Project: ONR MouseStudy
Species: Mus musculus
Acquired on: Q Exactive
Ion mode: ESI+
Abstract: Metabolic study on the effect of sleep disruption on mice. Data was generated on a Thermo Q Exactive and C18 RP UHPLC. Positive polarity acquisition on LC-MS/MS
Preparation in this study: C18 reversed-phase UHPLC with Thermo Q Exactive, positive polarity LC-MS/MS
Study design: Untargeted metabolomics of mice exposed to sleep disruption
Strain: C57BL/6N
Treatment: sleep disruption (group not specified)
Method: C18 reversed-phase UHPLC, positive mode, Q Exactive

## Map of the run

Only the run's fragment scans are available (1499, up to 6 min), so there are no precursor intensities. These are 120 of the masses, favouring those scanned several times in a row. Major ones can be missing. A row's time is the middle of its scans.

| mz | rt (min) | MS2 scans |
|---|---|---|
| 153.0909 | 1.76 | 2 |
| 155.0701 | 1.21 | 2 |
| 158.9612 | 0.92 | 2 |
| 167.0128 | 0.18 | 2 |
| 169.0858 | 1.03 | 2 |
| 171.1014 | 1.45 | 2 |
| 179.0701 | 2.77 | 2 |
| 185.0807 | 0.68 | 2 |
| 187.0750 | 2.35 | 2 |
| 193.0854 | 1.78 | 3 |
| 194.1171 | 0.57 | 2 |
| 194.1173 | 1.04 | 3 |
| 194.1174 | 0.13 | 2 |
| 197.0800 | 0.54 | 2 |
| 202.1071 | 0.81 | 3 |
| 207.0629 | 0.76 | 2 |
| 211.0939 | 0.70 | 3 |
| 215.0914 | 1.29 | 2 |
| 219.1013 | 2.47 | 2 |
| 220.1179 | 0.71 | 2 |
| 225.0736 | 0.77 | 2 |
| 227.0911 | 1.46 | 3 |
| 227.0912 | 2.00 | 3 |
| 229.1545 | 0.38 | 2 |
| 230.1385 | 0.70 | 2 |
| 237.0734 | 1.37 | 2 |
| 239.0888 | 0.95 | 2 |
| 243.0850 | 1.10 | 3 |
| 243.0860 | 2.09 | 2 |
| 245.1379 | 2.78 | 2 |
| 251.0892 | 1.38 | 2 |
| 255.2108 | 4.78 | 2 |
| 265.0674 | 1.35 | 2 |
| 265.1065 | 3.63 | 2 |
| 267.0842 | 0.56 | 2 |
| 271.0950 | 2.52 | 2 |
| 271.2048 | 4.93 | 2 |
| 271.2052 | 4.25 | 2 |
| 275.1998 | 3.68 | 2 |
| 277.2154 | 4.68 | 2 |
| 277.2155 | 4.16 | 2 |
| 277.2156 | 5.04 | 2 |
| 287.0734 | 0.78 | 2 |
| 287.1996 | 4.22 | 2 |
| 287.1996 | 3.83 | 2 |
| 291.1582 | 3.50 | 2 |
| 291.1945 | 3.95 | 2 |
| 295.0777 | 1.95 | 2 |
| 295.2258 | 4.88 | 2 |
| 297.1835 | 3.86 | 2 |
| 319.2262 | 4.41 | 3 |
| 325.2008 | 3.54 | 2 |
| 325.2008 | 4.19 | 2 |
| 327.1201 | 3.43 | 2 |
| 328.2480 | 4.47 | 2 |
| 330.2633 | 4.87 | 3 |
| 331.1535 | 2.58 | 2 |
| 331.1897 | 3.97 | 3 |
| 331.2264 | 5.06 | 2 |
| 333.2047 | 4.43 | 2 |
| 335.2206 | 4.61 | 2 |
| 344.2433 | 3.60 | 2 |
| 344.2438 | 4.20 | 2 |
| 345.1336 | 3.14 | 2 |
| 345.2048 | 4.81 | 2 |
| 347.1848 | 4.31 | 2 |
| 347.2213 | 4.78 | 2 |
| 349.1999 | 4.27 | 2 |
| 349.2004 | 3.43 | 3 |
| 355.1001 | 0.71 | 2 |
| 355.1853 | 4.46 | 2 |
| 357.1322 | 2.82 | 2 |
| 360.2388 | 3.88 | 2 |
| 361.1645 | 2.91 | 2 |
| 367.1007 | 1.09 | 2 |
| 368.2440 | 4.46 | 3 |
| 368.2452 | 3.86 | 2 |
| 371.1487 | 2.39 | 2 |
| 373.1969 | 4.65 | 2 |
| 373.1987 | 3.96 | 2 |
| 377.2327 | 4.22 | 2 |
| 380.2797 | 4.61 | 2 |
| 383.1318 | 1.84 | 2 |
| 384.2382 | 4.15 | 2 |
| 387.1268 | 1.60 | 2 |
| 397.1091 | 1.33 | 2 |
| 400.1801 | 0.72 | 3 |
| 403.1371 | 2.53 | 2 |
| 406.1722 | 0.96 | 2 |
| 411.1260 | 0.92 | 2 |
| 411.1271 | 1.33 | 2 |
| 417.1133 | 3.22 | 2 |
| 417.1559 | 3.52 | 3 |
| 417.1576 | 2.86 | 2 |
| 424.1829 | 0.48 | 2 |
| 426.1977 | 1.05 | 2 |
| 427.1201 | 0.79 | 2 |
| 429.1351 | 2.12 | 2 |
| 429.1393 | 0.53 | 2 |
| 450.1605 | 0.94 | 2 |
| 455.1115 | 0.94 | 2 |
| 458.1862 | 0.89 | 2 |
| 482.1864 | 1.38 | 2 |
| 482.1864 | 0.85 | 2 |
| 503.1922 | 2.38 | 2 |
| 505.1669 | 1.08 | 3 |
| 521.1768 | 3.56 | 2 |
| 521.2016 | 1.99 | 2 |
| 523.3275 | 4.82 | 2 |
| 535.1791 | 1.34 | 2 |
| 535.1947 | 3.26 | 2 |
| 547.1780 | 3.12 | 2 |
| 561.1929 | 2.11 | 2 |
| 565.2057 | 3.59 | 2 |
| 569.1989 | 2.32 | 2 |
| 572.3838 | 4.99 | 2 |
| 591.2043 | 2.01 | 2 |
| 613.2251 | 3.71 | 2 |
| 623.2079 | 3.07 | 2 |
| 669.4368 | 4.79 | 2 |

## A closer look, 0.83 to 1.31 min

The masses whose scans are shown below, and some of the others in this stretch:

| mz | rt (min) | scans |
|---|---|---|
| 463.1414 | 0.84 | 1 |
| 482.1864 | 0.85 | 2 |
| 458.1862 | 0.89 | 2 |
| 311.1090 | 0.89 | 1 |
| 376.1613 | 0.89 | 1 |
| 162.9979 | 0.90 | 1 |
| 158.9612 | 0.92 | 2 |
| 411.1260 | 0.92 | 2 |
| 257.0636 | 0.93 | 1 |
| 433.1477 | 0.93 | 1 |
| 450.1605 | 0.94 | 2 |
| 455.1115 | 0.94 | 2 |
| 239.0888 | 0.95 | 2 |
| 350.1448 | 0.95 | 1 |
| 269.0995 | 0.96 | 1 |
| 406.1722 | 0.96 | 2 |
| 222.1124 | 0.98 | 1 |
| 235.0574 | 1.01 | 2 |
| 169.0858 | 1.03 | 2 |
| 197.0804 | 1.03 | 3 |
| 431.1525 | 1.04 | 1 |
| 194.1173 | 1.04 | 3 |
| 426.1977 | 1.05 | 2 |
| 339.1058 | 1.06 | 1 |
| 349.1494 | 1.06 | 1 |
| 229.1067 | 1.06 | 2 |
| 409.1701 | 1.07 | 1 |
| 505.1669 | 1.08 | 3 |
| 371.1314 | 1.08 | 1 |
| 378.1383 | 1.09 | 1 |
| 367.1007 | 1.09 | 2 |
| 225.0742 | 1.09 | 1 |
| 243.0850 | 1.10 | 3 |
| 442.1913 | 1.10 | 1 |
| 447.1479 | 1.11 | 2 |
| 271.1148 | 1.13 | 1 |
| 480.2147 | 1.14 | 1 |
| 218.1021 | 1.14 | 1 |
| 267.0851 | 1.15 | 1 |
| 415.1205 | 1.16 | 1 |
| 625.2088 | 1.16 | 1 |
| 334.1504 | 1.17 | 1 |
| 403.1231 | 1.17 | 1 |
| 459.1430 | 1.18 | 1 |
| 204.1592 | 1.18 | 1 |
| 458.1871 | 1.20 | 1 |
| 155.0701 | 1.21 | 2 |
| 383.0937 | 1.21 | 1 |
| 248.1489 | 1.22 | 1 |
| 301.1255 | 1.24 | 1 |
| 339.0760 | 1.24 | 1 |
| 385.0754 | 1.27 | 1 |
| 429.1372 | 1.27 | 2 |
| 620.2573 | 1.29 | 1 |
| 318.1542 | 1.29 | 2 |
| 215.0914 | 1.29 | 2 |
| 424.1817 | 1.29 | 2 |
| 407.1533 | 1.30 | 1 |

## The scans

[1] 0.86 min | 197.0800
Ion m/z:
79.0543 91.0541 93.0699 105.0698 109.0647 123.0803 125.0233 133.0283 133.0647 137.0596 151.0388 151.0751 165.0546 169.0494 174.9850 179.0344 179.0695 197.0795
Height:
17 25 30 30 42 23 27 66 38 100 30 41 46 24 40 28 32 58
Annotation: The ion is C10H13O4+.
Assigned peaks: 197.0795 = C10H13O4+ precursor; 179.0695 = C10H11O3+ loss of H2O; 169.0494 = C8H9O4+ loss of C2H4; 165.0546 = C9H9O3+ loss of CH4O; 151.0751 = C9H11O2+ loss of CH2O2; 151.0388 = C8H7O3+ loss of C2H6O; 133.0647 = C9H9O+ loss of CH2O2 + H2O; 133.0283 = C8H5O2+; 125.0233 = C6H5O3+ loss of C4H8O; 123.0803 = C8H11O+ loss of C2H2O3; 109.0647 = C7H9O+ loss of C3H4O3; 105.0698 = C8H9+ loss of C2H4O4; 93.0699 = C7H9+; 91.0541 = C7H7+; 79.0543 = C6H7+

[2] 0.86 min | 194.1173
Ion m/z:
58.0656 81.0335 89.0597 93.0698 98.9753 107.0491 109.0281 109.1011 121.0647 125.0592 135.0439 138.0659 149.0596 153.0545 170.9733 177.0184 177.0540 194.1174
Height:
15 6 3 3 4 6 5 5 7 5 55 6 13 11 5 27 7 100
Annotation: Likely formula C11H15NO2 ([M+H]+, ion C11H16NO2+).
Assigned peaks: 194.1174 = C11H16NO2+ precursor; 149.0596 = C9H9O2+ loss of C2H7N; 135.0439 = C8H7O2+ loss of C3H9N; 125.0592 = C7H9O2+ loss of C4H7N; 109.1011 = C8H13+ loss of C3H3NO2; 109.0281 = C6H5O2+ loss of C5H11N; 107.0491 = C7H7O+ loss of C4H9NO; 93.0698 = C7H9+; 81.0335 = C5H5O+; 58.0656 = C3H8N+

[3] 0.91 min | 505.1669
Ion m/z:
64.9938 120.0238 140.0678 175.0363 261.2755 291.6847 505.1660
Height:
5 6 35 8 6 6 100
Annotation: The ion is C23H30NaO11+. This scan alone may not settle the call.

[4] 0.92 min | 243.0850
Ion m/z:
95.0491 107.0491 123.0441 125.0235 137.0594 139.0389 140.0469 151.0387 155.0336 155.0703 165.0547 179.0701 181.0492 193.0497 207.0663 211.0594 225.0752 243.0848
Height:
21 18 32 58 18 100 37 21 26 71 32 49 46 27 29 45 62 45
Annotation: The ion is C11H15O6+.
Assigned peaks: 243.0848 = C11H15O6+ precursor; 225.0752 = C11H13O5+ loss of H2O; 211.0594 = C10H11O5+ loss of CH4O; 193.0497 = C10H9O4+; 181.0492 = C9H9O4+ loss of C2H6O2; 179.0701 = C10H11O3+ loss of CH2O2 + H2O; 165.0547 = C9H9O3+ loss of C2H6O3; 155.0703 = C8H11O3+ loss of C3H4O3; 155.0336 = C7H7O4+ loss of C4H8O2; 151.0387 = C8H7O3+ loss of C3H8O3; 140.0469 = C7H8O3+•; 139.0389 = C7H7O3+; 125.0235 = C6H5O3+; 123.0441 = C7H7O2+; 107.0491 = C7H7O+; 95.0491 = C6H7O+

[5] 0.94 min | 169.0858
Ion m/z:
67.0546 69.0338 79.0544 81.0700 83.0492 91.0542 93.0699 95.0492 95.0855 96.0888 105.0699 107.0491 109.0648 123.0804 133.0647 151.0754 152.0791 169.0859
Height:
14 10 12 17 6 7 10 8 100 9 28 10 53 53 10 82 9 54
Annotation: The ion is C9H13O3+.
Assigned peaks: 169.0859 = C9H13O3+ precursor; 151.0754 = C9H11O2+ loss of H2O; 133.0647 = C9H9O+ loss of 2 H2O; 123.0804 = C8H11O+ loss of CH2O2; 109.0648 = C7H9O+ loss of C2H4O2; 107.0491 = C7H7O+ loss of C2H6O2; 105.0699 = C8H9+ loss of CH2O2 + H2O; 95.0855 = C7H11+ loss of C2H2O3; 95.0492 = C6H7O+ loss of C3H6O2; 93.0699 = C7H9+ loss of C2H4O3; 91.0542 = C7H7+ loss of C2H6O3; 83.0492 = C5H7O+ loss of C4H6O2; 81.0700 = C6H9+ loss of C3H4O3; 79.0544 = C6H7+ loss of C3H6O3; 69.0338 = C4H5O+; 67.0546 = C5H7+

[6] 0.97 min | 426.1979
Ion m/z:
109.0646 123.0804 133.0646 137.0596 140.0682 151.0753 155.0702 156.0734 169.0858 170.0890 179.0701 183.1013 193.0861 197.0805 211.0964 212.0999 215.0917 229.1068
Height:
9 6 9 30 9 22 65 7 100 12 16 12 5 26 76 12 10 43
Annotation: Likely formula C17H28O11 ([M+NH4]+, ion C17H32NO11+).
Assigned peaks: 229.1068 = C11H17O5+; 215.0917 = C10H15O5+; 211.0964 = C11H15O4+; 197.0805 = C10H13O4+; 193.0861 = C11H13O3+; 183.1013 = C10H15O3+; 179.0701 = C10H11O3+; 169.0858 = C9H13O3+; 155.0702 = C8H11O3+; 151.0753 = C9H11O2+; 133.0646 = C9H9O+; 123.0804 = C8H11O+; 109.0646 = C7H9O+

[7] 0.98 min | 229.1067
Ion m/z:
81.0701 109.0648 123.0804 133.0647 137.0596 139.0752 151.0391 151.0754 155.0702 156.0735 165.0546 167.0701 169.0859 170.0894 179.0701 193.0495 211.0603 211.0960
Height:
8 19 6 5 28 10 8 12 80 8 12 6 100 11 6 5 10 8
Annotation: The ion is C11H17O5+.
Assigned peaks: 211.0960 = C11H15O4+ loss of H2O; 179.0701 = C10H11O3+; 169.0859 = C9H13O3+ loss of C2H4O2; 167.0701 = C9H11O3+ loss of C2H6O2; 165.0546 = C9H9O3+; 155.0702 = C8H11O3+ loss of C3H6O2; 151.0754 = C9H11O2+ loss of C2H6O3; 151.0391 = C8H7O3+; 139.0752 = C8H11O2+ loss of C3H6O3; 133.0647 = C9H9O+; 123.0804 = C8H11O+; 109.0648 = C7H9O+; 81.0701 = C6H9+

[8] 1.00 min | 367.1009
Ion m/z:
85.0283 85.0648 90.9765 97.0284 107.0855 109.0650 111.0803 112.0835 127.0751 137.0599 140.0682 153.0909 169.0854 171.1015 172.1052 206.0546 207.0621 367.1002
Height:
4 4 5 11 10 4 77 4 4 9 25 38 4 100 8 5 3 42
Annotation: By mass alone: 171.1015 C9H15O3+, 111.0803 C7H11O+, 107.0855 C8H11+, 97.0284 C5H5O2+.

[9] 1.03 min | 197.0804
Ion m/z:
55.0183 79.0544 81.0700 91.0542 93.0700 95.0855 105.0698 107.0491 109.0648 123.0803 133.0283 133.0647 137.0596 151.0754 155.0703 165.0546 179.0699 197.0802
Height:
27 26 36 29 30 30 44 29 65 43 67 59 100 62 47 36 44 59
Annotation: The ion is C10H13O4+.
Assigned peaks: 197.0802 = C10H13O4+ precursor; 179.0699 = C10H11O3+ loss of H2O; 165.0546 = C9H9O3+ loss of CH4O; 155.0703 = C8H11O3+ loss of C2H2O; 151.0754 = C9H11O2+ loss of CH2O2; 133.0647 = C9H9O+ loss of CH2O2 + H2O; 133.0283 = C8H5O2+; 123.0803 = C8H11O+ loss of C2H2O3; 109.0648 = C7H9O+ loss of C3H4O3; 107.0491 = C7H7O+ loss of C3H6O3; 105.0698 = C8H9+ loss of C2H4O4; 95.0855 = C7H11+; 93.0700 = C7H9+; 91.0542 = C7H7+; 81.0700 = C6H9+; 79.0544 = C6H7+; 55.0183 = C3H3O+

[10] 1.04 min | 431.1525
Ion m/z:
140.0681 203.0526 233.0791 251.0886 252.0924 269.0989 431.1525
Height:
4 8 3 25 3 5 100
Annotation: Elutes with scan 6, and together they fit one molecule, C17H28O11, as [M+NH4]+ there and [M+Na]+ here. That would make the ion C17H28NaO11+.
Assigned peaks: 431.1525 = C17H28NaO11+ precursor; 269.0989 = C11H18NaO6+; 251.0886 = C11H16NaO5+; 233.0791 = C11H14NaO4+; 203.0526 = C6H12NaO6+

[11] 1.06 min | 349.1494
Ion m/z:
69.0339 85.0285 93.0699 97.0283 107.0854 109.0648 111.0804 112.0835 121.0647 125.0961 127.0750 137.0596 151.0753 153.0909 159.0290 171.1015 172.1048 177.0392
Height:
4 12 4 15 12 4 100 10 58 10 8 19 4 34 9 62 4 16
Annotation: Formula only (level 4): ion C15H25O9+; adduct uncertain.
Assigned peaks: 177.0392 = C6H9O6+; 171.1015 = C9H15O3+; 159.0290 = C6H7O5+; 153.0909 = C9H13O2+; 151.0753 = C9H11O2+; 127.0750 = C7H11O2+; 125.0961 = C8H13O+; 111.0804 = C7H11O+; 107.0854 = C8H11+; 97.0283 = C5H5O2+; 85.0285 = C4H5O2+

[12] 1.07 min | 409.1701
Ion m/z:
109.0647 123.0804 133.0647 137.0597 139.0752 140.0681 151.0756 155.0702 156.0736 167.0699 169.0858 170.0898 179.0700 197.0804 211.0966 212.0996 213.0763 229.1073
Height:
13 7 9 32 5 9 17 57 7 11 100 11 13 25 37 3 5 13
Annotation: Elutes with scan 6, and together they fit one molecule, C17H28O11, as [M+NH4]+ there and [M+H]+ here. The ion is then C17H29O11+.
Assigned peaks: 229.1073 = C11H17O5+; 213.0763 = C10H13O5+; 211.0966 = C11H15O4+; 197.0804 = C10H13O4+; 179.0700 = C10H11O3+; 169.0858 = C9H13O3+; 167.0699 = C9H11O3+; 155.0702 = C8H11O3+; 151.0756 = C9H11O2+; 139.0752 = C8H11O2+; 133.0647 = C9H9O+; 123.0804 = C8H11O+; 109.0647 = C7H9O+

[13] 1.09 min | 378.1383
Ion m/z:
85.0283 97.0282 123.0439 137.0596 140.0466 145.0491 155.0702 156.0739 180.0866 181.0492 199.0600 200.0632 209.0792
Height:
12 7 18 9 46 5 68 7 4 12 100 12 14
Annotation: [M+NH4]+ of C15H20O10: Glucosyringic acid, COc1cc(C(=O)O)cc(OC)c1OC1OC(CO)C(O)C(O)C1O, or an isomer much like it. Class: Tannins.
Candidates for C15H20O10 [M+NH4]+, with the chance of each: Glucosyringic acid, COc1cc(C(=O)O)cc(OC)c1OC1OC(CO)C(O)C(O)C1O 40%; Benzoic acid + 1O, 2MeO, O-Hex, COc1cc(C(=O)OC2OC(CO)C(O)C(O)C2O)cc(OC)c1O 12%; other 48%
Assigned peaks: 199.0600 = C9H11O5+; 181.0492 = C9H9O4+; 155.0702 = C8H11O3+; 145.0491 = C6H9O4+; 140.0466 = C7H8O3+•; 123.0439 = C7H7O2+; 97.0282 = C5H5O2+; 85.0283 = C4H5O2+

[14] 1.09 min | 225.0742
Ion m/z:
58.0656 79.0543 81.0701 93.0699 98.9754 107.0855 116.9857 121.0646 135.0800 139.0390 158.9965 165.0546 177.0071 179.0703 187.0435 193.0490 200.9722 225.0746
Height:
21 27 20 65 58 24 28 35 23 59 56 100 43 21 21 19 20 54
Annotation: Ion formula probably C11H13O5+. This scan alone may not settle the call.
Candidates for C11H12O5 [M+H]+, with the chance of each: Elenolide, CC=C(C=O)C1CC(=O)OC=C1C(=O)OC 9%; COC(=O)C1=C(C(=O)OC)C2CC1C1OC21 4%; other 87%
Assigned peaks: 225.0746 = C11H13O5+ precursor; 193.0490 = C10H9O4+ loss of CH4O; 179.0703 = C10H11O3+ loss of CH2O2; 165.0546 = C9H9O3+ loss of C2H4O2; 139.0390 = C7H7O3+ loss of C4H6O2; 135.0800 = C9H11O+ loss of C2H2O4; 107.0855 = C8H11+; 93.0699 = C7H9+; 81.0701 = C6H9+; 79.0543 = C6H7+

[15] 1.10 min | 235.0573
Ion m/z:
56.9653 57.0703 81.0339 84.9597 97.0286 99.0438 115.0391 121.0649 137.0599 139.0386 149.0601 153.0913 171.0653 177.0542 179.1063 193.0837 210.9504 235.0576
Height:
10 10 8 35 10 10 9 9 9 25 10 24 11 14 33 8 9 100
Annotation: Likely formula C10H12O5 ([M+Na]+, ion C10H12NaO5+). Another ion of the same compound would help confirm this.
Assigned peaks: 235.0576 = C10H12NaO5+ precursor; 177.0542 = C10H9O3+; 171.0653 = C8H11O4+ loss of C2HNaO; 149.0601 = C9H9O2+ loss of CH3NaO3; 139.0386 = C7H7O3+ loss of C3H5NaO2; 115.0391 = C5H7O3+; 99.0438 = C5H7O2+; 97.0286 = C5H5O2+; 81.0339 = C5H5O+; 57.0703 = C4H9+

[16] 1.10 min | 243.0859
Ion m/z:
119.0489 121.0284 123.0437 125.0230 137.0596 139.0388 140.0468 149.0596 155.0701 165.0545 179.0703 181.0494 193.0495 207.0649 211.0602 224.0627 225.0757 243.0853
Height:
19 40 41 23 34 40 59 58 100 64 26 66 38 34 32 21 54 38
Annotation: Likely formula C11H14O6 ([M+H]+, ion C11H15O6+).
Candidates for C11H14O6 [M+H]+, with the chance of each: 2,3-dihydroxy-1-(4-hydroxy-3,5-dimethoxyphenyl)propan-1-one, COc1cc(C(=O)C(O)CO)cc(OC)c1O 7%; COC(=O)C1=COC2OCC3(O)C(O)CC1C23 6%; COC(=O)C1=COC(O)C2C(C)OC(=O)CC12 4%; other 83%
Assigned peaks: 243.0853 = C11H15O6+ precursor; 225.0757 = C11H13O5+ loss of H2O; 211.0602 = C10H11O5+ loss of CH4O; 207.0649 = C11H11O4+ loss of 2 H2O; 193.0495 = C10H9O4+; 181.0494 = C9H9O4+ loss of C2H6O2; 179.0703 = C10H11O3+ loss of CH2O2 + H2O; 165.0545 = C9H9O3+ loss of C2H6O3; 155.0701 = C8H11O3+ loss of C3H4O3; 149.0596 = C9H9O2+ loss of C2H6O4; 140.0468 = C7H8O3+•; 139.0388 = C7H7O3+; 125.0230 = C6H5O3+; 123.0437 = C7H7O2+; 121.0284 = C7H5O2+; 119.0489 = C8H7O+

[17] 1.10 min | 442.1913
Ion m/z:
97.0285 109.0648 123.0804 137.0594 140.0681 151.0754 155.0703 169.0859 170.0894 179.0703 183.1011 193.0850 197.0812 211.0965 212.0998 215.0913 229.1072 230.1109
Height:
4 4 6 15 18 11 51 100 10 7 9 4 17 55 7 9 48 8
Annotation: Likely formula C17H28O12 ([M+NH4]+, ion C17H32NO12+).
Assigned peaks: 229.1072 = C11H17O5+; 215.0913 = C10H15O5+; 211.0965 = C11H15O4+; 197.0812 = C10H13O4+; 193.0850 = C11H13O3+; 183.1011 = C10H15O3+; 179.0703 = C10H11O3+; 169.0859 = C9H13O3+; 155.0703 = C8H11O3+; 151.0754 = C9H11O2+; 123.0804 = C8H11O+; 109.0648 = C7H9O+

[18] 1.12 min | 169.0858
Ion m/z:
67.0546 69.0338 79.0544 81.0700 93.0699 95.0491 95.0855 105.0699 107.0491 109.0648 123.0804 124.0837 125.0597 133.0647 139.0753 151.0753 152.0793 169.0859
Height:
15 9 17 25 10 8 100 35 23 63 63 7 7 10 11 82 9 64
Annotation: The ion is C9H13O3+.
Assigned peaks: 169.0859 = C9H13O3+ precursor; 151.0753 = C9H11O2+ loss of H2O; 139.0753 = C8H11O2+ loss of CH2O; 133.0647 = C9H9O+ loss of 2 H2O; 125.0597 = C7H9O2+ loss of C2H4O; 123.0804 = C8H11O+ loss of CH2O2; 109.0648 = C7H9O+ loss of C2H4O2; 107.0491 = C7H7O+ loss of C2H6O2; 105.0699 = C8H9+ loss of CH2O2 + H2O; 95.0855 = C7H11+ loss of C2H2O3; 95.0491 = C6H7O+ loss of C3H6O2; 93.0699 = C7H9+ loss of C2H4O3; 81.0700 = C6H9+ loss of C3H4O3; 79.0544 = C6H7+ loss of C3H6O3; 69.0338 = C4H5O+; 67.0546 = C5H7+

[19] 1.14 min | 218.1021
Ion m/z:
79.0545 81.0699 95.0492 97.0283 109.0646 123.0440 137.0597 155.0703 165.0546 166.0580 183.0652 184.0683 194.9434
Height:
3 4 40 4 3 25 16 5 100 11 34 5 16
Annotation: Likely formula C9H12O5 ([M+NH4]+, ion C9H16NO5+).
Assigned peaks: 183.0652 = C9H11O4+ loss of H2O + NH3; 165.0546 = C9H9O3+ loss of 2 H2O + NH3; 155.0703 = C8H11O3+ loss of CH5NO2; 123.0440 = C7H7O2+; 95.0492 = C6H7O+

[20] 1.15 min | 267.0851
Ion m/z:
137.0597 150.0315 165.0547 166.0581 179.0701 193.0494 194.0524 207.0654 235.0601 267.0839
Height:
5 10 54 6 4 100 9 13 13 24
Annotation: Ion formula probably C13H15O6+.
Assigned peaks: 267.0839 = C13H15O6+ precursor; 235.0601 = C12H11O5+ loss of CH4O; 207.0654 = C11H11O4+ loss of C2H4O2; 193.0494 = C10H9O4+ loss of C3H6O2; 179.0701 = C10H11O3+ loss of C3H4O3; 165.0547 = C9H9O3+

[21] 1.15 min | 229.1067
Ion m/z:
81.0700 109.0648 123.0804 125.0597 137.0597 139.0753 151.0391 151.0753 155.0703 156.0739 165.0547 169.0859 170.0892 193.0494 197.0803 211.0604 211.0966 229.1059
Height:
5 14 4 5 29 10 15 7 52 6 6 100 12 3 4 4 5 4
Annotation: Level 3: related to the [M+H]+ ion of 1-(2-hydroxy-4,6-dimethoxyphenyl)-2-methoxyethan-1-one, COCC(=O)c1c(O)cc(OC)cc1OC, with +H2 (+2.0157 Da). So [M+H]+ of C11H16O5. The scaffold is a hypothesis.
Assigned peaks: 229.1059 = C11H17O5+ precursor; 211.0966 = C11H15O4+ loss of H2O; 197.0803 = C10H13O4+ loss of CH4O; 169.0859 = C9H13O3+ loss of C2H4O2; 165.0547 = C9H9O3+; 155.0703 = C8H11O3+ loss of C3H6O2; 151.0753 = C9H11O2+ loss of C2H6O3; 151.0391 = C8H7O3+; 139.0753 = C8H11O2+ loss of C3H6O3; 125.0597 = C7H9O2+; 123.0804 = C8H11O+; 109.0648 = C7H9O+; 81.0700 = C6H9+

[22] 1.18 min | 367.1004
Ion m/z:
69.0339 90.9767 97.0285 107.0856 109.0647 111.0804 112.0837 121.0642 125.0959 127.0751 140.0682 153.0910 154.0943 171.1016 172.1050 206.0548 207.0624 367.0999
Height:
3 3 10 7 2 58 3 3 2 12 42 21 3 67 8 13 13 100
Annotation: By mass alone: 171.1016 C9H15O3+, 111.0804 C7H11O+, 107.0856 C8H11+, 97.0285 C5H5O2+.

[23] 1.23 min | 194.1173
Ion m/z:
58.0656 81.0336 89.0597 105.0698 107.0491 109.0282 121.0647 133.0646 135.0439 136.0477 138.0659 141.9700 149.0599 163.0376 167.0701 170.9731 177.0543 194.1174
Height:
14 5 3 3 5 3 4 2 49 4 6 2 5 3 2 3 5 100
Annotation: Likely formula C11H15NO2 ([M+H]+, ion C11H16NO2+).
Assigned peaks: 194.1174 = C11H16NO2+ precursor; 149.0599 = C9H9O2+ loss of C2H7N; 135.0439 = C8H7O2+ loss of C3H9N; 133.0646 = C9H9O+ loss of C2H7NO; 109.0282 = C6H5O2+ loss of C5H11N; 107.0491 = C7H7O+ loss of C4H9NO; 105.0698 = C8H9+ loss of C3H7NO2; 81.0336 = C5H5O+; 58.0656 = C3H8N+

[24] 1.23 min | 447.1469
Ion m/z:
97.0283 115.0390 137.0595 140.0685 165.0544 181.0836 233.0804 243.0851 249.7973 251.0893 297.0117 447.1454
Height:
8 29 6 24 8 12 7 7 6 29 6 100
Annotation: Appears at about the same time as scan 17, and the two masses fit one molecule, C17H28O12, as [M+NH4]+ there and [M+Na]+ here. The ion is then C17H28NaO12+.
Candidates for C17H28O12 [M+Na]+, with the chance of each: CCOC1OCC(OC(C)=O)C(O)C1OC1OC(COC(C)=O)C(O)C(O)C1O 18%; other 82%
Assigned peaks: 447.1454 = C17H28NaO12+ precursor; 251.0893 = C11H16NaO5+; 243.0851 = C11H15O6+; 233.0804 = C13H13O4+; 181.0836 = C8H14NaO3+; 165.0544 = C9H9O3+; 115.0390 = C5H7O3+; 97.0283 = C5H5O2+

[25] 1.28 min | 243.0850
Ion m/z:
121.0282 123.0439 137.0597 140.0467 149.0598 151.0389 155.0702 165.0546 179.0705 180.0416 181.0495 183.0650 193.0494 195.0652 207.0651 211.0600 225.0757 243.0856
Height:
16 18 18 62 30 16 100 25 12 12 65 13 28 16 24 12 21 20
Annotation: The ion is C11H15O6+. Class: Organooxygen compounds.
Assigned peaks: 243.0856 = C11H15O6+ precursor; 225.0757 = C11H13O5+ loss of H2O; 211.0600 = C10H11O5+ loss of CH4O; 207.0651 = C11H11O4+ loss of 2 H2O; 195.0652 = C10H11O4+ loss of CH4O2; 193.0494 = C10H9O4+; 183.0650 = C9H11O4+ loss of C2H4O2; 181.0495 = C9H9O4+ loss of C2H6O2; 180.0416 = C9H8O4+•; 179.0705 = C10H11O3+ loss of CH2O2 + H2O; 165.0546 = C9H9O3+ loss of C2H6O3; 155.0702 = C8H11O3+ loss of C3H4O3; 151.0389 = C8H7O3+ loss of C3H8O3; 149.0598 = C9H9O2+ loss of C2H6O4; 140.0467 = C7H8O3+•; 123.0439 = C7H7O2+; 121.0282 = C7H5O2+

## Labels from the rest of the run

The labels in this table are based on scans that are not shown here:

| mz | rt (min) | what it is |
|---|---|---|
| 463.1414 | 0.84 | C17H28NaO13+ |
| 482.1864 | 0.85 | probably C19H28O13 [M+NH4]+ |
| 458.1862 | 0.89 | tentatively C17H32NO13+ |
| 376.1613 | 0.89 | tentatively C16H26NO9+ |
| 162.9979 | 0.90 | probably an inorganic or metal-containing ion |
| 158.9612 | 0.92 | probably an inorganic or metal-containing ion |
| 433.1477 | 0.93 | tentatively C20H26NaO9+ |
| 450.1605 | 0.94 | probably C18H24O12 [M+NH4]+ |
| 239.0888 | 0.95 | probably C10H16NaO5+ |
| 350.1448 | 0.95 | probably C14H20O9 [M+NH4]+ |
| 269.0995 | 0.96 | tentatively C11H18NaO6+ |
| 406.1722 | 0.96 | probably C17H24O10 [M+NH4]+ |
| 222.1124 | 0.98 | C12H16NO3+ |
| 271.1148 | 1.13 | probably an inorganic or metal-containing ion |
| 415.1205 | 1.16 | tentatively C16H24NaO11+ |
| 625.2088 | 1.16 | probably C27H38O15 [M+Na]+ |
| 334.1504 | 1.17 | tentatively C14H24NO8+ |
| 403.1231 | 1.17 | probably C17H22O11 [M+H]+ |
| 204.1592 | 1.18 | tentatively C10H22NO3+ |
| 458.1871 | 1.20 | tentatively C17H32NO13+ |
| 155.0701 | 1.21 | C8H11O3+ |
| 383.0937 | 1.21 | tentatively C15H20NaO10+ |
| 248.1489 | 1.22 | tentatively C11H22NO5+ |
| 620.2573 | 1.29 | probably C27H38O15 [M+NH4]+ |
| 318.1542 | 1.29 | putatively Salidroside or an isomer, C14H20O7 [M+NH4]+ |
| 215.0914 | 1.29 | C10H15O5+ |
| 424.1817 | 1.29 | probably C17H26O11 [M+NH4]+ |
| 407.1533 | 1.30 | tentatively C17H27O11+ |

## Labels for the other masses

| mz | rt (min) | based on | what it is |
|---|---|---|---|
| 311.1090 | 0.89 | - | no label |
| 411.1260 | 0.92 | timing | probably [M+Na]+ of the molecule that gives 406.1722 (C17H24O10) |
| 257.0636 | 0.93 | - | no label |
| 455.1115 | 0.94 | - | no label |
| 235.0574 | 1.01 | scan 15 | probably C10H12O5 [M+Na]+ |
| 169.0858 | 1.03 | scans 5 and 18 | C9H13O3+ |
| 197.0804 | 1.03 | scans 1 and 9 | C10H13O4+ |
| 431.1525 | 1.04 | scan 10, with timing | probably [M+Na]+ of the molecule that gives 426.1977 (C17H28O11) |
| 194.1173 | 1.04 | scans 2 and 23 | probably C11H15NO2 [M+H]+ |
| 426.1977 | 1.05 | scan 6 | probably C17H28O11 [M+NH4]+ |
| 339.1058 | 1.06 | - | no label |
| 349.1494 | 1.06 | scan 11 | C15H25O9+ |
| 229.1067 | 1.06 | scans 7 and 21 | probably C11H16O5 [M+H]+ |
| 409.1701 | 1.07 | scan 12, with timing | probably [M+H]+ of the molecule that gives 426.1977 (C17H28O11) |
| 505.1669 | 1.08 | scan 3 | probably C23H30NaO11+ |
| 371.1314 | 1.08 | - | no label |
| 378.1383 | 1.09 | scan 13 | Glucosyringic acid or an isomer, C15H20O10 [M+NH4]+ |
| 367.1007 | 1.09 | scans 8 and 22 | no label |
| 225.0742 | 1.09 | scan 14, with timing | probably [M+H-H2O]+ of the molecule that gives 243.0850 (C11H14O6) |
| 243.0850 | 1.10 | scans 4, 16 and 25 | probably C11H14O6 [M+H]+ |
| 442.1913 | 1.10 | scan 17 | probably C17H28O12 [M+NH4]+ |
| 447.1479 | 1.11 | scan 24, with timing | probably [M+Na]+ of the molecule that gives 442.1913 (C17H28O12) |
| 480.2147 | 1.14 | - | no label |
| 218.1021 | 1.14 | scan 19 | probably C9H12O5 [M+NH4]+ |
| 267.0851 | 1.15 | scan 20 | tentatively C13H15O6+ |
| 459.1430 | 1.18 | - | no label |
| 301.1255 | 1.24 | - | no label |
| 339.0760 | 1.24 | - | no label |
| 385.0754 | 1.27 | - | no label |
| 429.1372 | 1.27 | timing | probably [M+Na]+ of the molecule that gives 424.1817 (C17H26O11) |

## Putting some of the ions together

- At 0.96 min, 2 masses probably come from one molecule, C17H24O10: 406.1722 [M+NH4]+ and 411.1260 [M+Na]+.
- At 1.05 min, 3 masses probably come from one molecule, C17H28O11: 426.1977 [M+NH4]+, 409.1701 [M+H]+ and 431.1525 [M+Na]+.
- At 1.10 min, 2 masses probably come from one molecule, C11H14O6: 243.0850 [M+H]+ and 225.0742 [M+H-H2O]+.
- At 1.10 min, 2 masses probably come from one molecule, C17H28O12: 442.1913 [M+NH4]+ and 447.1479 [M+Na]+.
- At 1.29 min, 2 masses probably come from one molecule, C17H26O11: 424.1817 [M+NH4]+ and 429.1372 [M+Na]+.